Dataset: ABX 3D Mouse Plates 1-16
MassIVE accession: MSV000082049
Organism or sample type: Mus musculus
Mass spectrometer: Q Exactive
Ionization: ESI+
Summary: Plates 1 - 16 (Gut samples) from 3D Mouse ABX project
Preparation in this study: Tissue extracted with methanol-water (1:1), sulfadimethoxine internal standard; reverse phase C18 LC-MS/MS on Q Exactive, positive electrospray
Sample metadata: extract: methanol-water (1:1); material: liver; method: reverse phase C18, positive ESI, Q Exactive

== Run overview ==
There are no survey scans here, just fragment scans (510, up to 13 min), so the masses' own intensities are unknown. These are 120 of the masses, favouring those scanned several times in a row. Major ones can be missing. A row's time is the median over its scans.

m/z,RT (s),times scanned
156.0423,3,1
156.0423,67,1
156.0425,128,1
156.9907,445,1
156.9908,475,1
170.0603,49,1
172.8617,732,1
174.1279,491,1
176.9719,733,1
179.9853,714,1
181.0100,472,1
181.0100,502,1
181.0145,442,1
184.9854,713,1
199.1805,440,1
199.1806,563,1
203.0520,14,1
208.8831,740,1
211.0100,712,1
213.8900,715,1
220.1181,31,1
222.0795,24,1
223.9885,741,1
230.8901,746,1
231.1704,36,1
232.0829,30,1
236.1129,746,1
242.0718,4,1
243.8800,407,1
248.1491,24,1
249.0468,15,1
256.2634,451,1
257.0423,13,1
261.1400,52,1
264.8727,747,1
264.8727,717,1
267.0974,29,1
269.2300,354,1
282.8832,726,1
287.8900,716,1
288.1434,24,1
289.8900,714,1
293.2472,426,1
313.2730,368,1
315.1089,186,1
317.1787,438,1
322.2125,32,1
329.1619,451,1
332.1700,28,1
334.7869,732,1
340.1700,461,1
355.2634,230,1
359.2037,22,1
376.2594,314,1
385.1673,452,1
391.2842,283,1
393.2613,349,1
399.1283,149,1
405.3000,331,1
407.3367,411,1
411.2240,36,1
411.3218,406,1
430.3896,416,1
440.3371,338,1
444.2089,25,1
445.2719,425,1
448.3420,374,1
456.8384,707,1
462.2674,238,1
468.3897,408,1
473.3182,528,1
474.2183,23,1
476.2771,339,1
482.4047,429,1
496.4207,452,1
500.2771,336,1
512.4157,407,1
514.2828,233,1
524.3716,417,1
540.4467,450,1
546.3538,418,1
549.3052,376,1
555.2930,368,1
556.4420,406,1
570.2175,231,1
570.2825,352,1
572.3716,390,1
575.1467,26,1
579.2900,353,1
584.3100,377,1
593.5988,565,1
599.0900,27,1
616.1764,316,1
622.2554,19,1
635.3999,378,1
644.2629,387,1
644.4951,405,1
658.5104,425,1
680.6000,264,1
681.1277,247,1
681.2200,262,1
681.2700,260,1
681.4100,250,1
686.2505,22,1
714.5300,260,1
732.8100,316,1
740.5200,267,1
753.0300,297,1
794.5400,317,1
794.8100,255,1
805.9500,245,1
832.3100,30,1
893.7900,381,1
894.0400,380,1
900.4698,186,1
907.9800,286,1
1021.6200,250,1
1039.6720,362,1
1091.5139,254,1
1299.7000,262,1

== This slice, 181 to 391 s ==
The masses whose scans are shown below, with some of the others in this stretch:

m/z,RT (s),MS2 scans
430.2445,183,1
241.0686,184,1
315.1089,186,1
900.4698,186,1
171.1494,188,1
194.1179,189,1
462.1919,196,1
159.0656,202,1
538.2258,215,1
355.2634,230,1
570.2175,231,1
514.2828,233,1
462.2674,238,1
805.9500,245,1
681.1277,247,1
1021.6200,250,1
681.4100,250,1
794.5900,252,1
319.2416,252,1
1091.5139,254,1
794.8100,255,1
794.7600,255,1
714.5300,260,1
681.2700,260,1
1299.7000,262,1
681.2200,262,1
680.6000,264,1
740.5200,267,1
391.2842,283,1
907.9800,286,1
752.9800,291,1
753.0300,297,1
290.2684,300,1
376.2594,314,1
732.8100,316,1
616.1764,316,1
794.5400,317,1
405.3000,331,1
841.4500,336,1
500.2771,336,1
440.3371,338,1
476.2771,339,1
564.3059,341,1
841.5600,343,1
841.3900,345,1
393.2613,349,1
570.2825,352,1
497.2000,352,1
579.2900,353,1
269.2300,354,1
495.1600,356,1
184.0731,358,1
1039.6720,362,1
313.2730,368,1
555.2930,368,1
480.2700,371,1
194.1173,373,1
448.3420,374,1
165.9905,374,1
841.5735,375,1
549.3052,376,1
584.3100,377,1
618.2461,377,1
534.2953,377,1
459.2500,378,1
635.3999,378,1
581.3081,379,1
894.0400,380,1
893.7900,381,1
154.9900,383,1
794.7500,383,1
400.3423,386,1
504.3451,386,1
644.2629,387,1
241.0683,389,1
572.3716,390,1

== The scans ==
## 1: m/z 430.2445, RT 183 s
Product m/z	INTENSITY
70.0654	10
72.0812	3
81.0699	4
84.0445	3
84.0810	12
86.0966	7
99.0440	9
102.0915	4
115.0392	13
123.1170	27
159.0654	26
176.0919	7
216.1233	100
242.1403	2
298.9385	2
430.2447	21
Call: [M+H]+ of C21H35NO8, probably COC(=O)CCC(=O)OCCN1C(C)(C)CC(OC(=O)CCC(=O)OC)CC1(C)C. Likely class: Carboxylic acids and derivatives.
Chance of each structure for C21H35NO8 [M+H]+: COC(=O)CCC(=O)OCCN1C(C)(C)CC(OC(=O)CCC(=O)OC)CC1(C)C 0.77; none of these 0.23
Peak assignments: 70.0654 C4H8N+; 84.0810 C5H10N+ tetrahydropyridinium (piperidine type); 86.0966 C5H12N+; 99.0440 C5H7O2+; 102.0915 C5H12NO+; 115.0392 C5H7O3+; 123.1170 C9H15+; 159.0654 C7H11O4+; 176.0919 C7H14NO4+; 216.1233 C10H18NO4+; 430.2447 C21H36NO8+ precursor

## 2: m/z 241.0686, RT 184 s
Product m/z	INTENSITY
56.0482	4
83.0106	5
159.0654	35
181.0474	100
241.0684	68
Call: [M+Na]+ of C9H14O6; best candidate, uncertain: triacetin, CC(=O)OCC(COC(C)=O)OC(C)=O. Likely class: Glycerolipids.
Chance of each structure for C9H14O6 [M+Na]+: triacetin, CC(=O)OCC(COC(C)=O)OC(C)=O 0.69; none of these 0.31
Peak assignments: 83.0106 C2H4NaO2+; 159.0654 C7H11O4+ (loss of C2H3NaO2); 181.0474 C7H10NaO4+ (loss of C2H4O2); 241.0684 C9H14NaO6+ precursor

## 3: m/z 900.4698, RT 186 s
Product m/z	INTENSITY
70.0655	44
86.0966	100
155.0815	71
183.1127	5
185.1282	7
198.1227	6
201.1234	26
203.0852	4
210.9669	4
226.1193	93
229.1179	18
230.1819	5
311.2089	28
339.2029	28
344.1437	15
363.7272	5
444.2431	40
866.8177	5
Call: Fragments with one fitting formula: 155.0815 C7H11N2O2+, 86.0966 C5H12N+, 70.0655 C4H8N+. Commonly read as 86.0966 (leucine or isoleucine immonium), 70.0655 (proline immonium), though other structures fit. Formula: undetermined. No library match.

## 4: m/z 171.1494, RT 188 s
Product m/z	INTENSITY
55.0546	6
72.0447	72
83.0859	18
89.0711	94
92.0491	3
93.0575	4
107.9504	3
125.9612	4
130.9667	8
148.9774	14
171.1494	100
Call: Ion C9H19N2O+, likely [M+H]+ of C9H18N2O; structure open.
Chance of each structure for C9H18N2O [M+H]+: 3-Cyclohexyl-1,1-dimethylurea, CN(C)C(=O)NC1CCCCC1 0.28; none of these 0.72
Peak assignments: 55.0546 C4H7+; 72.0447 C3H6NO+ (loss of C6H13N); 83.0859 C6H11+ (loss of C3H8N2O); 89.0711 C3H9N2O+ (loss of C6H10); 171.1494 C9H19N2O+ precursor

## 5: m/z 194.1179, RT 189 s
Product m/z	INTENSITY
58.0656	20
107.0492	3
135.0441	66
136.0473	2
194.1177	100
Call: [M]+ of C11H16NO2; best candidate, uncertain: (4-carboxyphenyl)methyl-trimethylazanium, C[N+](C)(C)Cc1ccc(C(=O)O)cc1.
Chance of each structure for C11H16NO2 [M]+: (4-carboxyphenyl)methyl-trimethylazanium, C[N+](C)(C)Cc1ccc(C(=O)O)cc1 0.58; (3-carboxyphenyl)methyl-trimethylazanium, C[N+](C)(C)Cc1cccc(C(=O)O)c1 0.06; none of these 0.36
Peak assignments: 58.0656 C3H8N+; 107.0492 C7H7O+ (loss of C4H9NO); 135.0441 C8H7O2+ (loss of C3H9N); 194.1177 C11H16NO2+ precursor

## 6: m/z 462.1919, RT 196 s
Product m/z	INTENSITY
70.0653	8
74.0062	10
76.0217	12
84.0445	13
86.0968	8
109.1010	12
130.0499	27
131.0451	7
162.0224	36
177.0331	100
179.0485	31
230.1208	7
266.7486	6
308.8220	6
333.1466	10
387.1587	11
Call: Ion C19H32N3O8S+, likely [M+H]+ of C19H31N3O8S; structure open. Likely class: Carboxylic acids and derivatives.
Peak assignments: 70.0653 C4H8N+; 74.0062 C2H4NS+; 76.0217 C2H6NS+; 84.0445 C4H6NO+; 86.0968 C5H12N+; 109.1010 C8H13+; 130.0499 C5H8NO3+; 131.0451 C4H7N2O3+; 162.0224 C5H8NO3S+; 230.1208 C11H20NO2S+; 333.1466 C14H25N2O5S+; 387.1587 C17H27N2O6S+ (loss of C2H5NO2)

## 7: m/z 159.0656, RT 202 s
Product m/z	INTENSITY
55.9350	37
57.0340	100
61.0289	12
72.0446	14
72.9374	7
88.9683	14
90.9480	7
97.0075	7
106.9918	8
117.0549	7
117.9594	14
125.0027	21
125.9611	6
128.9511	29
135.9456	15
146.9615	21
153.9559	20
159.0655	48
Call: Ion formula probably C7H11O4+.

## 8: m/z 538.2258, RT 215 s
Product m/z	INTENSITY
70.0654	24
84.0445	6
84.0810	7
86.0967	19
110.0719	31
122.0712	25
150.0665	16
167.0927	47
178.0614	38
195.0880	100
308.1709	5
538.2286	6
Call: Fragments with one fitting formula: 122.0712 C6H8N3+, 86.0967 C5H12N+, 84.0810 C5H10N+, 84.0445 C4H6NO+, 70.0654 C4H8N+. Commonly read as 86.0967 (leucine or isoleucine immonium), 70.0654 (proline immonium), though other structures fit. Formula: undetermined. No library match.

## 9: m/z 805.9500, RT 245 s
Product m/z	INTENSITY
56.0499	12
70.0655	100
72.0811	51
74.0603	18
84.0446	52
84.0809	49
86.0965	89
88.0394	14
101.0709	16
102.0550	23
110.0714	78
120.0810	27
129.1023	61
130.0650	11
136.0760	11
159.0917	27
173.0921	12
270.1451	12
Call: Fragments with one fitting formula: 173.0921 C7H13N2O3+, 159.0917 C10H11N2+, 136.0760 C8H10NO+, 130.0650 C9H8N+, 129.1023 C6H13N2O+, 120.0810 C8H10N+, 110.0714 C5H8N3+, 102.0550 C4H8NO2+, 101.0709 C4H9N2O+, 88.0394 C3H6NO2+, 86.0965 C5H12N+, 84.0809 C5H10N+, 84.0446 C4H6NO+, 74.0603 C3H8NO+, 72.0811 C4H10N+, 70.0655 C4H8N+, 56.0499 C3H6N+. Commonly read as 159.0917 (tryptophan immonium), 120.0810 (phenylalanine immonium), 110.0714 (histidine immonium), though other structures fit. Formula: undetermined. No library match.

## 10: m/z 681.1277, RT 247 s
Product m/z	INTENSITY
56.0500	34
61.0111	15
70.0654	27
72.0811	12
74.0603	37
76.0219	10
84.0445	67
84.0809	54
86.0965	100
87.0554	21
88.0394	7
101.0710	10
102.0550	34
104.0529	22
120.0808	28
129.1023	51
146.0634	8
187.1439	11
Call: Fragments with one fitting formula: 129.1023 C6H13N2O+, 120.0808 C8H10N+, 102.0550 C4H8NO2+, 101.0710 C4H9N2O+, 88.0394 C3H6NO2+, 87.0554 C3H7N2O+, 86.0965 C5H12N+, 84.0809 C5H10N+, 84.0445 C4H6NO+, 74.0603 C3H8NO+, 72.0811 C4H10N+, 70.0654 C4H8N+, 56.0500 C3H6N+. Commonly read as 120.0808 (phenylalanine immonium), 86.0965 (leucine or isoleucine immonium), 84.0809 (lysine or pipecolate immonium), though other structures fit. Formula: undetermined. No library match.

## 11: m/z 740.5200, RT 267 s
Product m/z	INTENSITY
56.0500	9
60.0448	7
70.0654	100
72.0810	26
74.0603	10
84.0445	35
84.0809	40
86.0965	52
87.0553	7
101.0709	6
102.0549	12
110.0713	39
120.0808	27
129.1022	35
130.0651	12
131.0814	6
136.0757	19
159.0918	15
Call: Ion formula probably C41H75NO8P+.
Peak assignments: 56.0500 C3H6N+; 60.0448 C2H6NO+; 70.0654 C4H8N+; 72.0810 C4H10N+; 74.0603 C3H8NO+; 84.0445 C4H6NO+; 84.0809 C5H10N+; 86.0965 C5H12N+; 102.0549 C4H8NO2+; 120.0808 C8H10N+; 130.0651 C9H8N+; 136.0757 C8H10NO+

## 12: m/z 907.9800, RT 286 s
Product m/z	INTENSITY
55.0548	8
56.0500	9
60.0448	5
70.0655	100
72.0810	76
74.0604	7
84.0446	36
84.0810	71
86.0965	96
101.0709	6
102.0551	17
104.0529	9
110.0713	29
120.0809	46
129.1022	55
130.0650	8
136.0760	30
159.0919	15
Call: Fragments with one fitting formula: 159.0919 C10H11N2+, 136.0760 C8H10NO+, 130.0650 C9H8N+, 129.1022 C6H13N2O+, 120.0809 C8H10N+, 110.0713 C5H8N3+, 102.0551 C4H8NO2+, 101.0709 C4H9N2O+, 86.0965 C5H12N+, 84.0810 C5H10N+, 84.0446 C4H6NO+, 74.0604 C3H8NO+, 72.0810 C4H10N+, 70.0655 C4H8N+, 60.0448 C2H6NO+, 56.0500 C3H6N+, 55.0548 C4H7+. Commonly read as 136.0760 (tyrosine immonium), 120.0809 (phenylalanine immonium), 110.0713 (histidine immonium), though other structures fit. Formula: undetermined. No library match.

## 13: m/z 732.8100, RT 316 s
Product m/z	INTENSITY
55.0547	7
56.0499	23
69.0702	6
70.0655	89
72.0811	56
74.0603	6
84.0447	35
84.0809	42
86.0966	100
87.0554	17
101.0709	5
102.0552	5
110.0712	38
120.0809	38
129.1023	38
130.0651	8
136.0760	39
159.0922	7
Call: Fragments with one fitting formula: 159.0922 C10H11N2+, 136.0760 C8H10NO+, 130.0651 C9H8N+, 129.1023 C6H13N2O+, 120.0809 C8H10N+, 110.0712 C5H8N3+, 102.0552 C4H8NO2+, 101.0709 C4H9N2O+, 87.0554 C3H7N2O+, 86.0966 C5H12N+, 84.0809 C5H10N+, 84.0447 C4H6NO+, 74.0603 C3H8NO+, 72.0811 C4H10N+, 70.0655 C4H8N+, 69.0702 C5H9+, 56.0499 C3H6N+, 55.0547 C4H7+. Commonly read as 136.0760 (tyrosine immonium), 120.0809 (phenylalanine immonium), 110.0712 (histidine immonium), though other structures fit. Formula: undetermined. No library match.

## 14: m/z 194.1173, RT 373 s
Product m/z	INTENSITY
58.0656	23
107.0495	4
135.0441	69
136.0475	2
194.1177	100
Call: [M]+ of C11H16NO2; best candidate, uncertain: (4-carboxyphenyl)methyl-trimethylazanium, C[N+](C)(C)Cc1ccc(C(=O)O)cc1.
Chance of each structure for C11H16NO2 [M]+: (4-carboxyphenyl)methyl-trimethylazanium, C[N+](C)(C)Cc1ccc(C(=O)O)cc1 0.58; (3-carboxyphenyl)methyl-trimethylazanium, C[N+](C)(C)Cc1cccc(C(=O)O)c1 0.06; none of these 0.36
Peak assignments: 58.0656 C3H8N+; 107.0495 C7H7O+ (loss of C4H9NO); 135.0441 C8H7O2+ (loss of C3H9N); 194.1177 C11H16NO2+ precursor

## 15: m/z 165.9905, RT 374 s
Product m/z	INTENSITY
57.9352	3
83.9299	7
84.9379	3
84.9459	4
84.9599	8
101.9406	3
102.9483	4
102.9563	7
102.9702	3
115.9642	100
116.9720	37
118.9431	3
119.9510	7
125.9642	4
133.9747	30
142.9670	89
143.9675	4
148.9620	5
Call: Reads as inorganic or metal-containing ion.

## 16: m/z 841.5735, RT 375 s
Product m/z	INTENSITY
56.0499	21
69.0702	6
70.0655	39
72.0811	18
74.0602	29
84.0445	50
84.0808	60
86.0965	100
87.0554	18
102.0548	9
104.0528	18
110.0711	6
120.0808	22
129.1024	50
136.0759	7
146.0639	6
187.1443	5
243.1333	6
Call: Fragments with one fitting formula: 136.0759 C8H10NO+, 129.1024 C6H13N2O+, 120.0808 C8H10N+, 110.0711 C5H8N3+, 102.0548 C4H8NO2+, 87.0554 C3H7N2O+, 86.0965 C5H12N+, 84.0808 C5H10N+, 84.0445 C4H6NO+, 74.0602 C3H8NO+, 72.0811 C4H10N+, 70.0655 C4H8N+, 69.0702 C5H9+, 56.0499 C3H6N+. Commonly read as 120.0808 (phenylalanine immonium), 86.0965 (leucine or isoleucine immonium), 84.0808 (lysine or pipecolate immonium), though other structures fit. Formula: undetermined. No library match.

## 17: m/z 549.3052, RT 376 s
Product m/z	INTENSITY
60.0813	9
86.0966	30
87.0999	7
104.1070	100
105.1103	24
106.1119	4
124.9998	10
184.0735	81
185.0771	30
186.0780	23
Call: Fragments with one fitting formula: 104.1070 C5H14NO+, 86.0966 C5H12N+, 60.0813 C3H10N+. Commonly read as 104.1070 (choline), though other structures fit. Formula: undetermined. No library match.

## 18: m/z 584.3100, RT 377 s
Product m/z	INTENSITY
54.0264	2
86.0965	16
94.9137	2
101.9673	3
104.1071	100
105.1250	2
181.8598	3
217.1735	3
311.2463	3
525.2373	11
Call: Mass differences fit C3H9N to 525.2373. Fragments with one fitting formula: 104.1071 C5H14NO+, 86.0965 C5H12N+. Commonly read as 104.1071 (choline), 86.0965 (leucine or isoleucine immonium), though other structures fit. Candidate ion formulas, none certain: C26H50NO11S+ 0.15. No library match.

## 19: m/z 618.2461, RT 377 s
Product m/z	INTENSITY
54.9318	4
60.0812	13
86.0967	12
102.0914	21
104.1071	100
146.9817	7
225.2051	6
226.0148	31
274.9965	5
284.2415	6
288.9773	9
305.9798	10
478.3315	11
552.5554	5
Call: Fragments with one fitting formula: 104.1071 C5H14NO+, 102.0914 C5H12NO+, 86.0967 C5H12N+, 60.0812 C3H10N+. Commonly read as 104.1071 (choline), though other structures fit. Formula: undetermined. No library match.

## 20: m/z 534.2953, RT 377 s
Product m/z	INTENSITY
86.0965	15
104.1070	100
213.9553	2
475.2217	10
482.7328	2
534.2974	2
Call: Probably LPC 16:0, C24H50NO7P, as [M+K]+.
Peak assignments: 86.0965 C5H12N+; 104.1070 C5H14NO+; 475.2217 C21H41KO7P+ (loss of C3H9N); 534.2974 C24H50KNO7P+ precursor

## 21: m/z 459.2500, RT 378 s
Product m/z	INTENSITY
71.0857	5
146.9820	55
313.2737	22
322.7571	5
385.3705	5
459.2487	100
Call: Ion formula probably C21H41NaO7P+. A better scan would help confirm this.
Chance of each structure for C21H41O7P [M+Na]+: C=COP(=O)(O)OCC(O)COC(=O)CCCCCCCCCCCCCCC 0.16; CCCCCCCCCCCCCCCC(=O)OCC(O)COP1(=O)OCCO1 (in silico) 0.06; none of these 0.78
Peak assignments: 71.0857 C5H11+; 146.9820 C2H5NaO4P+; 313.2737 C19H37O3+; 459.2487 C21H41NaO7P+ precursor

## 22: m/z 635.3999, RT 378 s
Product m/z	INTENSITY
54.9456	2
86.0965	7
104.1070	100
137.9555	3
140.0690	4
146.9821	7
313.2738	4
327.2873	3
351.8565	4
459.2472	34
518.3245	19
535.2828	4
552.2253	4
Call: Fragments with one fitting formula: 104.1070 C5H14NO+, 86.0965 C5H12N+. Commonly read as 104.1070 (choline), though other structures fit. Formula: undetermined. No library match.

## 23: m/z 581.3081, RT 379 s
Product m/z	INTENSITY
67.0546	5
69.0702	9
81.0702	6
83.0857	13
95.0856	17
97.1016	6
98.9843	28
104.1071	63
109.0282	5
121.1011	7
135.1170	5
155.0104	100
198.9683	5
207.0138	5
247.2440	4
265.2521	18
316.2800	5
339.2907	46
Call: A weak lead: LPI 18:1, C27H51O12P, [M+H-H2O]+.
Peak assignments: 67.0546 C5H7+; 69.0702 C5H9+; 81.0702 C6H9+; 83.0857 C6H11+; 95.0856 C7H11+; 97.1016 C7H13+; 98.9843 H4O4P+; 109.0282 C6H5O2+; 121.1011 C9H13+; 135.1170 C10H15+; 155.0104 C3H8O5P+; 207.0138 C6H7O8+; 265.2521 C18H33O+; 339.2907 C21H39O3+

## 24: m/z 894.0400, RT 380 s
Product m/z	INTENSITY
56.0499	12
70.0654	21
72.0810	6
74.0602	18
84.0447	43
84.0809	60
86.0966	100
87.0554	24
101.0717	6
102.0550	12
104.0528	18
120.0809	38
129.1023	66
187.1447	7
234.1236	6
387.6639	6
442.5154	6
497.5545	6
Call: Fragments with one fitting formula: 129.1023 C6H13N2O+, 120.0809 C8H10N+, 102.0550 C4H8NO2+, 101.0717 C4H9N2O+, 87.0554 C3H7N2O+, 86.0966 C5H12N+, 84.0809 C5H10N+, 84.0447 C4H6NO+, 74.0602 C3H8NO+, 72.0810 C4H10N+, 70.0654 C4H8N+, 56.0499 C3H6N+. Commonly read as 120.0809 (phenylalanine immonium), 86.0966 (leucine or isoleucine immonium), 84.0809 (lysine or pipecolate immonium), though other structures fit. Formula: undetermined. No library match.

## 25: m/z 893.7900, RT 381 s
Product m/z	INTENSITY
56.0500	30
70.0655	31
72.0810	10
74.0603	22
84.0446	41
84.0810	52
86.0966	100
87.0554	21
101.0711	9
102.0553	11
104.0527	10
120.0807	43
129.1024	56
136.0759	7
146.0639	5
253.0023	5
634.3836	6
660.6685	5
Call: Fragments with one fitting formula: 136.0759 C8H10NO+, 129.1024 C6H13N2O+, 120.0807 C8H10N+, 102.0553 C4H8NO2+, 101.0711 C4H9N2O+, 87.0554 C3H7N2O+, 86.0966 C5H12N+, 84.0810 C5H10N+, 84.0446 C4H6NO+, 74.0603 C3H8NO+, 72.0810 C4H10N+, 70.0655 C4H8N+, 56.0500 C3H6N+. Commonly read as 120.0807 (phenylalanine immonium), 86.0966 (leucine or isoleucine immonium), 84.0810 (lysine or pipecolate immonium), though other structures fit. Formula: undetermined. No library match.

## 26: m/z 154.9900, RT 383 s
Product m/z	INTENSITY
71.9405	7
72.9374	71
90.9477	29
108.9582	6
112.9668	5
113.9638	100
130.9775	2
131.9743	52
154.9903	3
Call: Reads as inorganic or metal-containing ion.

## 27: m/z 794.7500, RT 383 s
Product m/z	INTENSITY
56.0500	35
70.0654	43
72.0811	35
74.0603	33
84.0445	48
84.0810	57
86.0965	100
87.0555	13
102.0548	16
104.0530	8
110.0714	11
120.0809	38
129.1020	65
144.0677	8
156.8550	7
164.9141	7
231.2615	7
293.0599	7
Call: Fragments with one fitting formula: 120.0809 C8H10N+, 110.0714 C5H8N3+, 102.0548 C4H8NO2+, 87.0555 C3H7N2O+, 86.0965 C5H12N+, 84.0810 C5H10N+, 84.0445 C4H6NO+, 74.0603 C3H8NO+, 72.0811 C4H10N+, 70.0654 C4H8N+, 56.0500 C3H6N+. Commonly read as 120.0809 (phenylalanine immonium), 86.0965 (leucine or isoleucine immonium), 84.0810 (lysine or pipecolate immonium), though other structures fit. Formula: undetermined. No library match.

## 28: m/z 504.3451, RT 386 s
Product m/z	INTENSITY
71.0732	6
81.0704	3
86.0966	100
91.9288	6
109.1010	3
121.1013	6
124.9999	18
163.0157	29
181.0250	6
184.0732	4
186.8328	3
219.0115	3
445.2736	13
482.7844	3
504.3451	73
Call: Ion formula probably C26H51NO6P+. Likely class: Glycerophospholipids.
Peak assignments: 86.0966 C5H12N+; 121.1013 C9H13+; 124.9999 C2H6O4P+; 163.0157 C5H8O4P+; 445.2736 C23H42O6P+ (loss of C3H9N); 504.3451 C26H51NO6P+ precursor

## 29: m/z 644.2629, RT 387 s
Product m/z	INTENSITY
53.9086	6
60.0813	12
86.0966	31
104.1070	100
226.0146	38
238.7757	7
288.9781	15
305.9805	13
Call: Fragments with one fitting formula: 104.1070 C5H14NO+, 86.0966 C5H12N+, 60.0813 C3H10N+. Commonly read as 104.1070 (choline), 86.0966 (leucine or isoleucine immonium), though other structures fit. Formula: undetermined. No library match.

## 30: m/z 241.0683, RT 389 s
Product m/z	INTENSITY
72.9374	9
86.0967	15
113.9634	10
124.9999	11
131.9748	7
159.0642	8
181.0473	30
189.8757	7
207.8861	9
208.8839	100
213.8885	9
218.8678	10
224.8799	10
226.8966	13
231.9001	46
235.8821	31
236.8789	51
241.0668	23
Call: Reads as inorganic or metal-containing ion.

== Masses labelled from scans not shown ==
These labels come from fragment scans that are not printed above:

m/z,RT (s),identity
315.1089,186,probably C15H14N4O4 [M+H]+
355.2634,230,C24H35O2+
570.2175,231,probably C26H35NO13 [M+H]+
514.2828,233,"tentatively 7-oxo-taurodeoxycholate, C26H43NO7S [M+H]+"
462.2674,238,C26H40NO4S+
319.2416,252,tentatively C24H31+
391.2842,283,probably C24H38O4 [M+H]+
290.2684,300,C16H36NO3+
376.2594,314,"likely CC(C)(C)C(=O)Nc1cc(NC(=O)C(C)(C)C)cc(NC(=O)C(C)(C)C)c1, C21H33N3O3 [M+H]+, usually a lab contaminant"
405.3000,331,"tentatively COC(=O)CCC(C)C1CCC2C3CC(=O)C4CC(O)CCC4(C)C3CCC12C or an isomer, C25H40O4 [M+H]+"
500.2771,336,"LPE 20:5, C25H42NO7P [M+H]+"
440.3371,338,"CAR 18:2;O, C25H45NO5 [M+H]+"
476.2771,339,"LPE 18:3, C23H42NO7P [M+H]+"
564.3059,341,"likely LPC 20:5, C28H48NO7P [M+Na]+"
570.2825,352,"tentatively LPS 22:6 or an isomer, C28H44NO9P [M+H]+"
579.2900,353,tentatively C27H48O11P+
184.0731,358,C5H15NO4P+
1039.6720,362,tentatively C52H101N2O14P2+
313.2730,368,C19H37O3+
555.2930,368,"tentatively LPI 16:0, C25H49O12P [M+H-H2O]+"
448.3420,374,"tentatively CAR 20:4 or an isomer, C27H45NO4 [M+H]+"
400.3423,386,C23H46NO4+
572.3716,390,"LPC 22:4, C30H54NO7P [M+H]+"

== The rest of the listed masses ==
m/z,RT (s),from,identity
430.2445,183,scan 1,"likely COC(=O)CCC(=O)OCCN1C(C)(C)CC(OC(=O)CCC(=O)OC)CC1(C)C, C21H35NO8 [M+H]+, usually a lab contaminant"
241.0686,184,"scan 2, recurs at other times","tentatively triacetin, C9H14O6 [M+Na]+ (perhaps background, or a peak's tail)"
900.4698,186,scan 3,unknown
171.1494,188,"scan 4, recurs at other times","probably C9H18N2O [M+H]+ (perhaps background, or a peak's tail)"
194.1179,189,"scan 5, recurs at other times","tentatively (4-carboxyphenyl)methyl-trimethylazanium, C11H16NO2 [M]+, usually a lab contaminant (perhaps background, or a peak's tail)"
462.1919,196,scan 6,probably C19H31N3O8S [M+H]+
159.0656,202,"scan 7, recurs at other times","tentatively C7H11O4+ (perhaps background, or a peak's tail)"
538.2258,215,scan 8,unknown
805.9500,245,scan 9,unknown
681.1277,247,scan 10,unknown
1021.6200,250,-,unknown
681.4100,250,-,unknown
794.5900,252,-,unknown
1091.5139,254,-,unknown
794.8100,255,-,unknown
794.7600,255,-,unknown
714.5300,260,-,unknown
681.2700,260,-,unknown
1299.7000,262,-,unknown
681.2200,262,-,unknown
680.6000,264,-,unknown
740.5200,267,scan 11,tentatively C41H75NO8P+
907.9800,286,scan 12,unknown
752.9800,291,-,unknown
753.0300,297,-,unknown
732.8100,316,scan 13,unknown
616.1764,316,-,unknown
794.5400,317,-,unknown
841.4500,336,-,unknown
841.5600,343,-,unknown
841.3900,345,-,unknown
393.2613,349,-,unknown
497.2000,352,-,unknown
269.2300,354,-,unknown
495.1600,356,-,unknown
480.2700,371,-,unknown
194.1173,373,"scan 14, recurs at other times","tentatively (4-carboxyphenyl)methyl-trimethylazanium, C11H16NO2 [M]+, usually a lab contaminant (perhaps background, or a peak's tail)"
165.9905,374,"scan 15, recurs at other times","probably an inorganic or metal-containing ion (perhaps background, or a peak's tail)"
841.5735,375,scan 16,unknown
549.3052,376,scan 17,unknown
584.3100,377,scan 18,unknown
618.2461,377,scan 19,unknown
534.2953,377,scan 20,"likely LPC 16:0, C24H50NO7P [M+K]+"
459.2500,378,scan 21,tentatively C21H41NaO7P+
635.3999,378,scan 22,unknown
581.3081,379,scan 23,"tentatively LPI 18:1, C27H51O12P [M+H-H2O]+"
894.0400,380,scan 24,unknown
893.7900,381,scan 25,unknown
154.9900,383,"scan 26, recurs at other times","probably an inorganic or metal-containing ion (perhaps background, or a peak's tail)"
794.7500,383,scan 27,unknown
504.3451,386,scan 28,tentatively C26H51NO6P+
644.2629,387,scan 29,unknown
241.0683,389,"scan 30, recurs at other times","probably an inorganic or metal-containing ion (perhaps background, or a peak's tail)"